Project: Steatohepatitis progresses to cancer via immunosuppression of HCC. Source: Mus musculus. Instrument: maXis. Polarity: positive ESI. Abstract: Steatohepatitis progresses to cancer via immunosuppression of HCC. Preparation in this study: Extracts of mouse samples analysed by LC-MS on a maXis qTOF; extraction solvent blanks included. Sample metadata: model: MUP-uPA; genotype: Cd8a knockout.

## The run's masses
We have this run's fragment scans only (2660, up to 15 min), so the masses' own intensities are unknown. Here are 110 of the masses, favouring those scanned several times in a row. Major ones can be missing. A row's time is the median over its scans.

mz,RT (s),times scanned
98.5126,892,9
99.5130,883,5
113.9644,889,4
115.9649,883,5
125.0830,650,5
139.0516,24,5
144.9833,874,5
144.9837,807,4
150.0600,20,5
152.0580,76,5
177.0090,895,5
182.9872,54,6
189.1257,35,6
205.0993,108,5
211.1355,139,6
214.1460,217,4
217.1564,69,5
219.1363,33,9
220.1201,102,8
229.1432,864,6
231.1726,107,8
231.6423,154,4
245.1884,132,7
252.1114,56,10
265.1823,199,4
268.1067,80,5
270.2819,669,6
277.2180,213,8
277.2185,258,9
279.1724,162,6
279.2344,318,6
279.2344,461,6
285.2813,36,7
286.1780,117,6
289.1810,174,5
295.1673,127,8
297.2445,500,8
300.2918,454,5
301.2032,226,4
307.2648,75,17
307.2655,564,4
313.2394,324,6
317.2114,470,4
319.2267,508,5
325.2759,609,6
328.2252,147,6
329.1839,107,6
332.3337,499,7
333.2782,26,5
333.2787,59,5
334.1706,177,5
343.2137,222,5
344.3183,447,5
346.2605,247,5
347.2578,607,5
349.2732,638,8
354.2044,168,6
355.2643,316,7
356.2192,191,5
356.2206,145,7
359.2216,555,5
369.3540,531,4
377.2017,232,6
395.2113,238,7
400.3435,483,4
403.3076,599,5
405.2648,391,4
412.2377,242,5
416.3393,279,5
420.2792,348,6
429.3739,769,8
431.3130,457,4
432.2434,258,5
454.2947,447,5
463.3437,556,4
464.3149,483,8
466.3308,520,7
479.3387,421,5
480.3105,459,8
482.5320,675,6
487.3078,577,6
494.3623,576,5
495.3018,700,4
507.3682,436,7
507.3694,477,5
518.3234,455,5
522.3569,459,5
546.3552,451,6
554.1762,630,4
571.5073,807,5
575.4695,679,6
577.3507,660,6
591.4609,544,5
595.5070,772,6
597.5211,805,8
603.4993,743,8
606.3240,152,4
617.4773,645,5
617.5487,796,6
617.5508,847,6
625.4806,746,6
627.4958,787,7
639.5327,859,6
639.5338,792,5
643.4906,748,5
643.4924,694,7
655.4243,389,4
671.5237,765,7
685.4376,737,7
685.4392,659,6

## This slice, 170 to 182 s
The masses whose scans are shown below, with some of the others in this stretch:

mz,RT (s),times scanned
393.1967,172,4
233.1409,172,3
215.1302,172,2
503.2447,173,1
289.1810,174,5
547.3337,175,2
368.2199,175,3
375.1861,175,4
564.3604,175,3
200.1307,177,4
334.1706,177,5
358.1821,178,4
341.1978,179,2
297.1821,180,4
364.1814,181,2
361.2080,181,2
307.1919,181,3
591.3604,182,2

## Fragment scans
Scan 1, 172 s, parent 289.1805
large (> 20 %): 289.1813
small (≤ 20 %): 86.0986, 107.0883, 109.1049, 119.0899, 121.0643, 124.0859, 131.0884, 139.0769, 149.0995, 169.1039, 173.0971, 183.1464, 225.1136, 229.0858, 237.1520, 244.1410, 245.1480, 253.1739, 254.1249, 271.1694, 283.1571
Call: Best ion formula, uncertain: C18H25O3+. A better scan would help confirm this.

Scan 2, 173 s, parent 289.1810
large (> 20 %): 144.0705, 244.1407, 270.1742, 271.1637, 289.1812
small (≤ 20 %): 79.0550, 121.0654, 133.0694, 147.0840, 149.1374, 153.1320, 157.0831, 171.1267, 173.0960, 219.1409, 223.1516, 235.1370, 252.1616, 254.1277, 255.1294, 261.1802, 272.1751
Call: Best ion formula, uncertain: C18H25O3+. A better scan would help confirm this.

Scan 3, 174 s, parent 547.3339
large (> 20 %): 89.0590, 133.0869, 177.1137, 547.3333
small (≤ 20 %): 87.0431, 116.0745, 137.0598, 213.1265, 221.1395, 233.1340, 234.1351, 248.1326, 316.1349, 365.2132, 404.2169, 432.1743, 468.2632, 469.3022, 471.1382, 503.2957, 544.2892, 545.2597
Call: Likely dodecaethylene glycol, OCCOCCOCCOCCOCCOCCOCCOCCOCCOCCOCCOCCO (C24H50O13, [M+H]+).

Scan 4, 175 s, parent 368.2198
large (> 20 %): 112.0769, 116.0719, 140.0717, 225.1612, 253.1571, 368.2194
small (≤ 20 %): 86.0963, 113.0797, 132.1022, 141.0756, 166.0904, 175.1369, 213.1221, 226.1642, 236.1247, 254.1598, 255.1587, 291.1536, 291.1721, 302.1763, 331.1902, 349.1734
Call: Likely formula C18H29N3O5 ([M+H]+, ion C18H30N3O5+). Likely class: Polypeptides.
Ranked candidates for C18H29N3O5 [M+H]+:
CCC(C)C(NC(=O)C1CCCN1C(C)=O)C(=O)N1CCCC1C(=O)O (in silico) 9%
CC(=O)N1CCCC1C(=O)NC(CC(C)C)C(=O)N1CCCC1C(=O)O (in silico) 8%
none of these 83%
Peak formulas, by exact mass:
86.0963 C5H12N+
112.0769 C6H10NO+
116.0719 C5H10NO2+
140.0717 C7H10NO2+
368.2194 C18H30N3O5+ (precursor)

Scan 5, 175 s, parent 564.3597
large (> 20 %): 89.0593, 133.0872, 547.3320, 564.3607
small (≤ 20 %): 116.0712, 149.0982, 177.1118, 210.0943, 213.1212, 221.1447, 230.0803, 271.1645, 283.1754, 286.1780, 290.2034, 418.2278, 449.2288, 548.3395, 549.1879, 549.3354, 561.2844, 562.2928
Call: Comes out with scan 3, and the two masses fit one molecule, C24H50O13, as [M+H]+ there and [M+NH4]+ here. Likely dodecaethylene glycol, OCCOCCOCCOCCOCCOCCOCCOCCOCCOCCOCCOCCO (C24H50O13, [M+NH4]+).
Ranked candidates for C24H50O13 [M+NH4]+:
dodecaethylene glycol, OCCOCCOCCOCCOCCOCCOCCOCCOCCOCCOCCOCCO 83%
none of these 17%
Peak formulas, by exact mass:
89.0593 C4H9O2+
133.0872 C6H13O3+
177.1118 C8H17O4+
230.0803 C13H12NO3+
283.1754 C12H27O7+
286.1780 C18H24NO2+
418.2278 C16H36NO11+
547.3320 C24H51O13+ loss of NH3
564.3607 C24H54NO13+ (precursor)

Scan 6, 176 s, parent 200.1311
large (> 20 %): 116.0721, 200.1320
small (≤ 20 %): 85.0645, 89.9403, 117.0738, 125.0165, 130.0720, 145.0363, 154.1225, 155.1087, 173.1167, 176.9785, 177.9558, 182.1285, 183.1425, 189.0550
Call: Neutral losses: CH3NO to 155.1087. Low-mass fragments fit 116.0721 C5H10NO2+. No confident formula. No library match.

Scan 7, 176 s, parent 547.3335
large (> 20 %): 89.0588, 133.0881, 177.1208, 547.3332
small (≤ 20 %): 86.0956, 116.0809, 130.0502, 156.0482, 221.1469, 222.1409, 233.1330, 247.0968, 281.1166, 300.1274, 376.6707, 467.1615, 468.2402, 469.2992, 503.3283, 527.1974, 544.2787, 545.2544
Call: Low-mass fragments fit 89.0588 C4H9O2+, 86.0956 C5H12N+. No confident formula. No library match.

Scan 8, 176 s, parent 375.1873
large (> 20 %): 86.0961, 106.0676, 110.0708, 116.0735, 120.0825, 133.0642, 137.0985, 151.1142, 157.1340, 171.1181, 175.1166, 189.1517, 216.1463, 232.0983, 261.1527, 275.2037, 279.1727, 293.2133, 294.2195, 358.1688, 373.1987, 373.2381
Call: Best ion formula, uncertain: C15H27N4O7+. The call may need more than this one scan.

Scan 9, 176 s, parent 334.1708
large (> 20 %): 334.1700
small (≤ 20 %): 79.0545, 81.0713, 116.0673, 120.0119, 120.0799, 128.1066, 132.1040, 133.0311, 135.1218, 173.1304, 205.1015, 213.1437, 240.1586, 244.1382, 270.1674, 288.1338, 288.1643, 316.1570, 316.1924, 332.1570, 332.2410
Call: Likely formula C15H27NO5S ([M+H]+, ion C15H28NO5S+). A better scan would help confirm this.
Ranked candidates for C15H27NO5S [M+H]+:
CSCCC(NC(=O)CCCCCCCCC(=O)O)C(=O)O (in silico) 12%
none of these 88%
Peak formulas, by exact mass:
79.0545 C6H7+
81.0713 C6H9+
120.0119 C3H6NO2S+
120.0799 C8H10N+
128.1066 C7H14NO+
133.0311 C5H9O2S+
240.1586 C13H22NO3+ loss of C2H6O2S
244.1382 C12H22NO2S+ loss of C3H6O3
270.1674 C14H24NO4+ loss of CH4OS
288.1643 C14H26NO3S+ loss of CH2O2
316.1570 C15H26NO4S+ loss of H2O
334.1700 C15H28NO5S+ (precursor)

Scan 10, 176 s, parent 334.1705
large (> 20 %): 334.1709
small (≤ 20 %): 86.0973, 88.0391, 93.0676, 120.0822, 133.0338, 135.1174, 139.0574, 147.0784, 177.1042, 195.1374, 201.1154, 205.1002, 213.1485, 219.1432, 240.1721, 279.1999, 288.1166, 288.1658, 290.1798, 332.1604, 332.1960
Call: Best ion formula, uncertain: C15H28NO5S+. A better scan would help confirm this.

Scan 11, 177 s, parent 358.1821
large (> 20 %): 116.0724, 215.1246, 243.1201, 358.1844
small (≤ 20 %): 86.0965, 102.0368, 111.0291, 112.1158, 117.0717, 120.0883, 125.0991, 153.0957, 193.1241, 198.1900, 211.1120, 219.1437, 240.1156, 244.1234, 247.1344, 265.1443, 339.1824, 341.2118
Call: Likely formula C16H27N3O4S ([M+H]+, ion C16H28N3O4S+). Likely class: Carboxylic acids and derivatives.
Peak formulas, by exact mass:
86.0965 C5H12N+
102.0368 C4H8NS+
117.0717 C6H13S+
240.1156 C11H18N3OS+

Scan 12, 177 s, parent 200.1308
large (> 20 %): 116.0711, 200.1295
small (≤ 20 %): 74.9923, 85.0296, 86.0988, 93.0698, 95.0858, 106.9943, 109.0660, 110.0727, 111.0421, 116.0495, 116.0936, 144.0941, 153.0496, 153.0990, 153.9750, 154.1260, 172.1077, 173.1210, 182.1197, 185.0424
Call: Neutral losses: H2O to 182.1197, HCN to 173.1210, CH2O2 to 154.1260. Low-mass fragments fit 116.0711 C5H10NO2+, 109.0660 C7H9O+, 85.0296 C4H5O2+. No confident formula. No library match.

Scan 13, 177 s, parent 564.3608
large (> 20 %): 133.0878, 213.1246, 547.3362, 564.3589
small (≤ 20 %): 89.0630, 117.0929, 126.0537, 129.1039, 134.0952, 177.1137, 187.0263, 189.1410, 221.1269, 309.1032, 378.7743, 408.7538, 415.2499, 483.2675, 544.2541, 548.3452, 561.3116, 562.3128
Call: Comes out with scan 3, and together they fit one molecule, C24H50O13, as [M+H]+ there and [M+NH4]+ here. The ion is then C24H54NO13+.

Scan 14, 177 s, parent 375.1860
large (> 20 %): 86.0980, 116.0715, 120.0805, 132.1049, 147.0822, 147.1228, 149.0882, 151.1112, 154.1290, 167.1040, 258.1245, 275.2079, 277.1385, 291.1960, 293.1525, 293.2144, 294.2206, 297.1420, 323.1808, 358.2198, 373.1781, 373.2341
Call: Low-mass fragments fit 147.1228 C5H15N4O+, 116.0715 C5H10NO2+, 86.0980 C5H12N+. No confident formula. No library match.

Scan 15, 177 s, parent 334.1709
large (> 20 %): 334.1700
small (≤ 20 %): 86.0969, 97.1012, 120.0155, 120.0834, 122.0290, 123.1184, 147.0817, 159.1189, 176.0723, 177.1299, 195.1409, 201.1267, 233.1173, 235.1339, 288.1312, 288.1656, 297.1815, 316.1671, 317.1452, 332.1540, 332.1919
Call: Likely formula C15H27NO5S ([M+H]+, ion C15H28NO5S+). Likely class: Carboxylic acids and derivatives. A better scan would help confirm this.
Ranked candidates for C15H27NO5S [M+H]+:
CSCCC(NC(=O)CCCCCCCCC(=O)O)C(=O)O (in silico) 13%
none of these 87%
Peak formulas, by exact mass:
86.0969 C5H12N+
97.1012 C7H13+
120.0834 C5H14NS+
123.1184 C9H15+
147.0817 C10H11O+
159.1189 C9H19S+
177.1299 C9H21OS+
201.1267 C14H17O+
233.1173 C14H17O3+
334.1700 C15H28NO5S+ (precursor)

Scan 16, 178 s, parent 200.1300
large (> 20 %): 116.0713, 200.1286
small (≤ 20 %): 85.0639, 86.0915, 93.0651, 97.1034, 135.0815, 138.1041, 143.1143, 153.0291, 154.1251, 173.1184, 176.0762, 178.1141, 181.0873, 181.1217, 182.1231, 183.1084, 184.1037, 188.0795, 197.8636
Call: Likely formula C10H17NO3 ([M+H]+, ion C10H18NO3+). A better scan would help confirm this.
Peak formulas, by exact mass:
85.0639 C5H9O+
116.0713 C5H10NO2+ loss of C5H8O
173.1184 C9H17O3+ loss of HCN
200.1286 C10H18NO3+ (precursor)

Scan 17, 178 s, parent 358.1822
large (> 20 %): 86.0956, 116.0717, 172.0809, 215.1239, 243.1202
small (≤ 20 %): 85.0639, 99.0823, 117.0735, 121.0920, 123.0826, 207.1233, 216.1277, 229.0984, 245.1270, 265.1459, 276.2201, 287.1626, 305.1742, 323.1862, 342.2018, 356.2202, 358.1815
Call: Likely formula C16H27N3O4S ([M+H]+, ion C16H28N3O4S+). Likely class: Carboxylic acids and derivatives. A better scan would help confirm this.
Peak formulas, by exact mass:
85.0639 C5H9O+
86.0956 C5H12N+
116.0717 C5H10NO2+
245.1270 C14H17N2O2+
358.1815 C16H28N3O4S+ (precursor)

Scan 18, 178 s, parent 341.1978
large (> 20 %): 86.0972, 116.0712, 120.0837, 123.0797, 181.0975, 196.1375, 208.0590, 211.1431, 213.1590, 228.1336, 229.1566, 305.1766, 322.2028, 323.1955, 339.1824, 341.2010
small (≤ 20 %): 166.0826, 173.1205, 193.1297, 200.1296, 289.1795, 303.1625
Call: Neutral losses: 2 H2O to 305.1766. Low-mass fragments fit 116.0712 C5H10NO2+, 86.0972 C5H12N+. No confident formula. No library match.

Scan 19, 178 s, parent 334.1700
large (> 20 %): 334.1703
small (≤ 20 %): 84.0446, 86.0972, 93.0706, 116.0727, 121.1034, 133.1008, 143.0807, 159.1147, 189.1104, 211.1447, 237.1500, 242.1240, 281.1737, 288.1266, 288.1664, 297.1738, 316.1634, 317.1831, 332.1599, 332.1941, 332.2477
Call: Best ion formula, uncertain: C15H28NO5S+. A better scan would help confirm this.

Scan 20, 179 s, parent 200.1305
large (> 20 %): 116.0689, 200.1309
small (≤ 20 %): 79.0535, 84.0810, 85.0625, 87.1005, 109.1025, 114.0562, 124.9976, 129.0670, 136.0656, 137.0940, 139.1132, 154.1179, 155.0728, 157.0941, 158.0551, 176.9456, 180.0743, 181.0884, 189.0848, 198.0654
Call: Neutral losses: C2H7N to 155.0728. Low-mass fragments fit 139.1132 C9H15O+, 114.0562 C5H8NO2+, 109.1025 C8H13+. No confident formula. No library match.

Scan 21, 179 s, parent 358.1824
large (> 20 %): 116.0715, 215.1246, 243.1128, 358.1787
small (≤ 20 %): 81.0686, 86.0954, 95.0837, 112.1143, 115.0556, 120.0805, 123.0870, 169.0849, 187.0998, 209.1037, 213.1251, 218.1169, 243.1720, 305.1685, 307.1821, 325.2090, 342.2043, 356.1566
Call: Likely formula C16H27N3O4S ([M+H]+, ion C16H28N3O4S+). Likely class: Carboxylic acids and derivatives. A better scan would help confirm this.
Peak formulas, by exact mass:
81.0686 C6H9+
86.0954 C5H12N+
95.0837 C7H11+
115.0556 C9H7+
116.0715 C5H10NO2+
120.0805 C8H10N+
169.0849 C9H13O3+
218.1169 C13H16NO2+
243.1128 C14H15N2O2+
243.1720 C12H23N2O3+
358.1787 C16H28N3O4S+ (precursor)

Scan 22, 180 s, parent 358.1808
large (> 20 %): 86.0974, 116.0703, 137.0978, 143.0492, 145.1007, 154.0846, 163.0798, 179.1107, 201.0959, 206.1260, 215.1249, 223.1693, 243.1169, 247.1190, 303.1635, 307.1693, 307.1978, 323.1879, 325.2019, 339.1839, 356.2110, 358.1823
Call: Likely formula C16H27N3O4S ([M+H]+, ion C16H28N3O4S+). Likely class: Carboxylic acids and derivatives. A better scan would help confirm this.
Peak formulas, by exact mass:
86.0974 C5H12N+
116.0703 C5H10NO2+
143.0492 C10H7O+
145.1007 C11H13+
154.0846 C8H12NO2+
163.0798 C7H15O2S+
179.1107 C8H19O2S+
201.0959 C10H17O2S+
223.1693 C14H23O2+
243.1169 C11H19N2O2S+
303.1635 C15H27O4S+ loss of CHN3
358.1823 C16H28N3O4S+ (precursor)

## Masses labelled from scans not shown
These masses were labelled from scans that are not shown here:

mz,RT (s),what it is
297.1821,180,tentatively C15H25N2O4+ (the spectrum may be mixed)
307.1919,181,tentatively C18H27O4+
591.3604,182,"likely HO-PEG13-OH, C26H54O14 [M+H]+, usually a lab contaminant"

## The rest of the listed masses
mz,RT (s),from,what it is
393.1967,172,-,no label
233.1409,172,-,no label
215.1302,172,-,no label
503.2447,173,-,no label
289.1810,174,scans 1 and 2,tentatively C18H25O3+
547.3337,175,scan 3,"likely dodecaethylene glycol, C24H50O13 [M+H]+, usually a lab contaminant"
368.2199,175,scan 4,probably C18H29N3O5 [M+H]+
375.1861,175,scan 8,tentatively C15H27N4O7+
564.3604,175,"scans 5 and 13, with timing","probably [M+NH4]+ of the molecule that gives 547.3337 (likely dodecaethylene glycol), usually a lab contaminant"
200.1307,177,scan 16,probably C10H17NO3 [M+H]+
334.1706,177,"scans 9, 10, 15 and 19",probably C15H27NO5S [M+H]+
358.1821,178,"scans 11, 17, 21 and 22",probably C16H27N3O4S [M+H]+
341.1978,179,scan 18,no label
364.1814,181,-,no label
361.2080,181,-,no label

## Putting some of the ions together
- At 175 s, 2 masses probably come from one molecule, likely dodecaethylene glycol (C24H50O13), usually a lab contaminant: 547.3337 [M+H]+ and 564.3604 [M+NH4]+.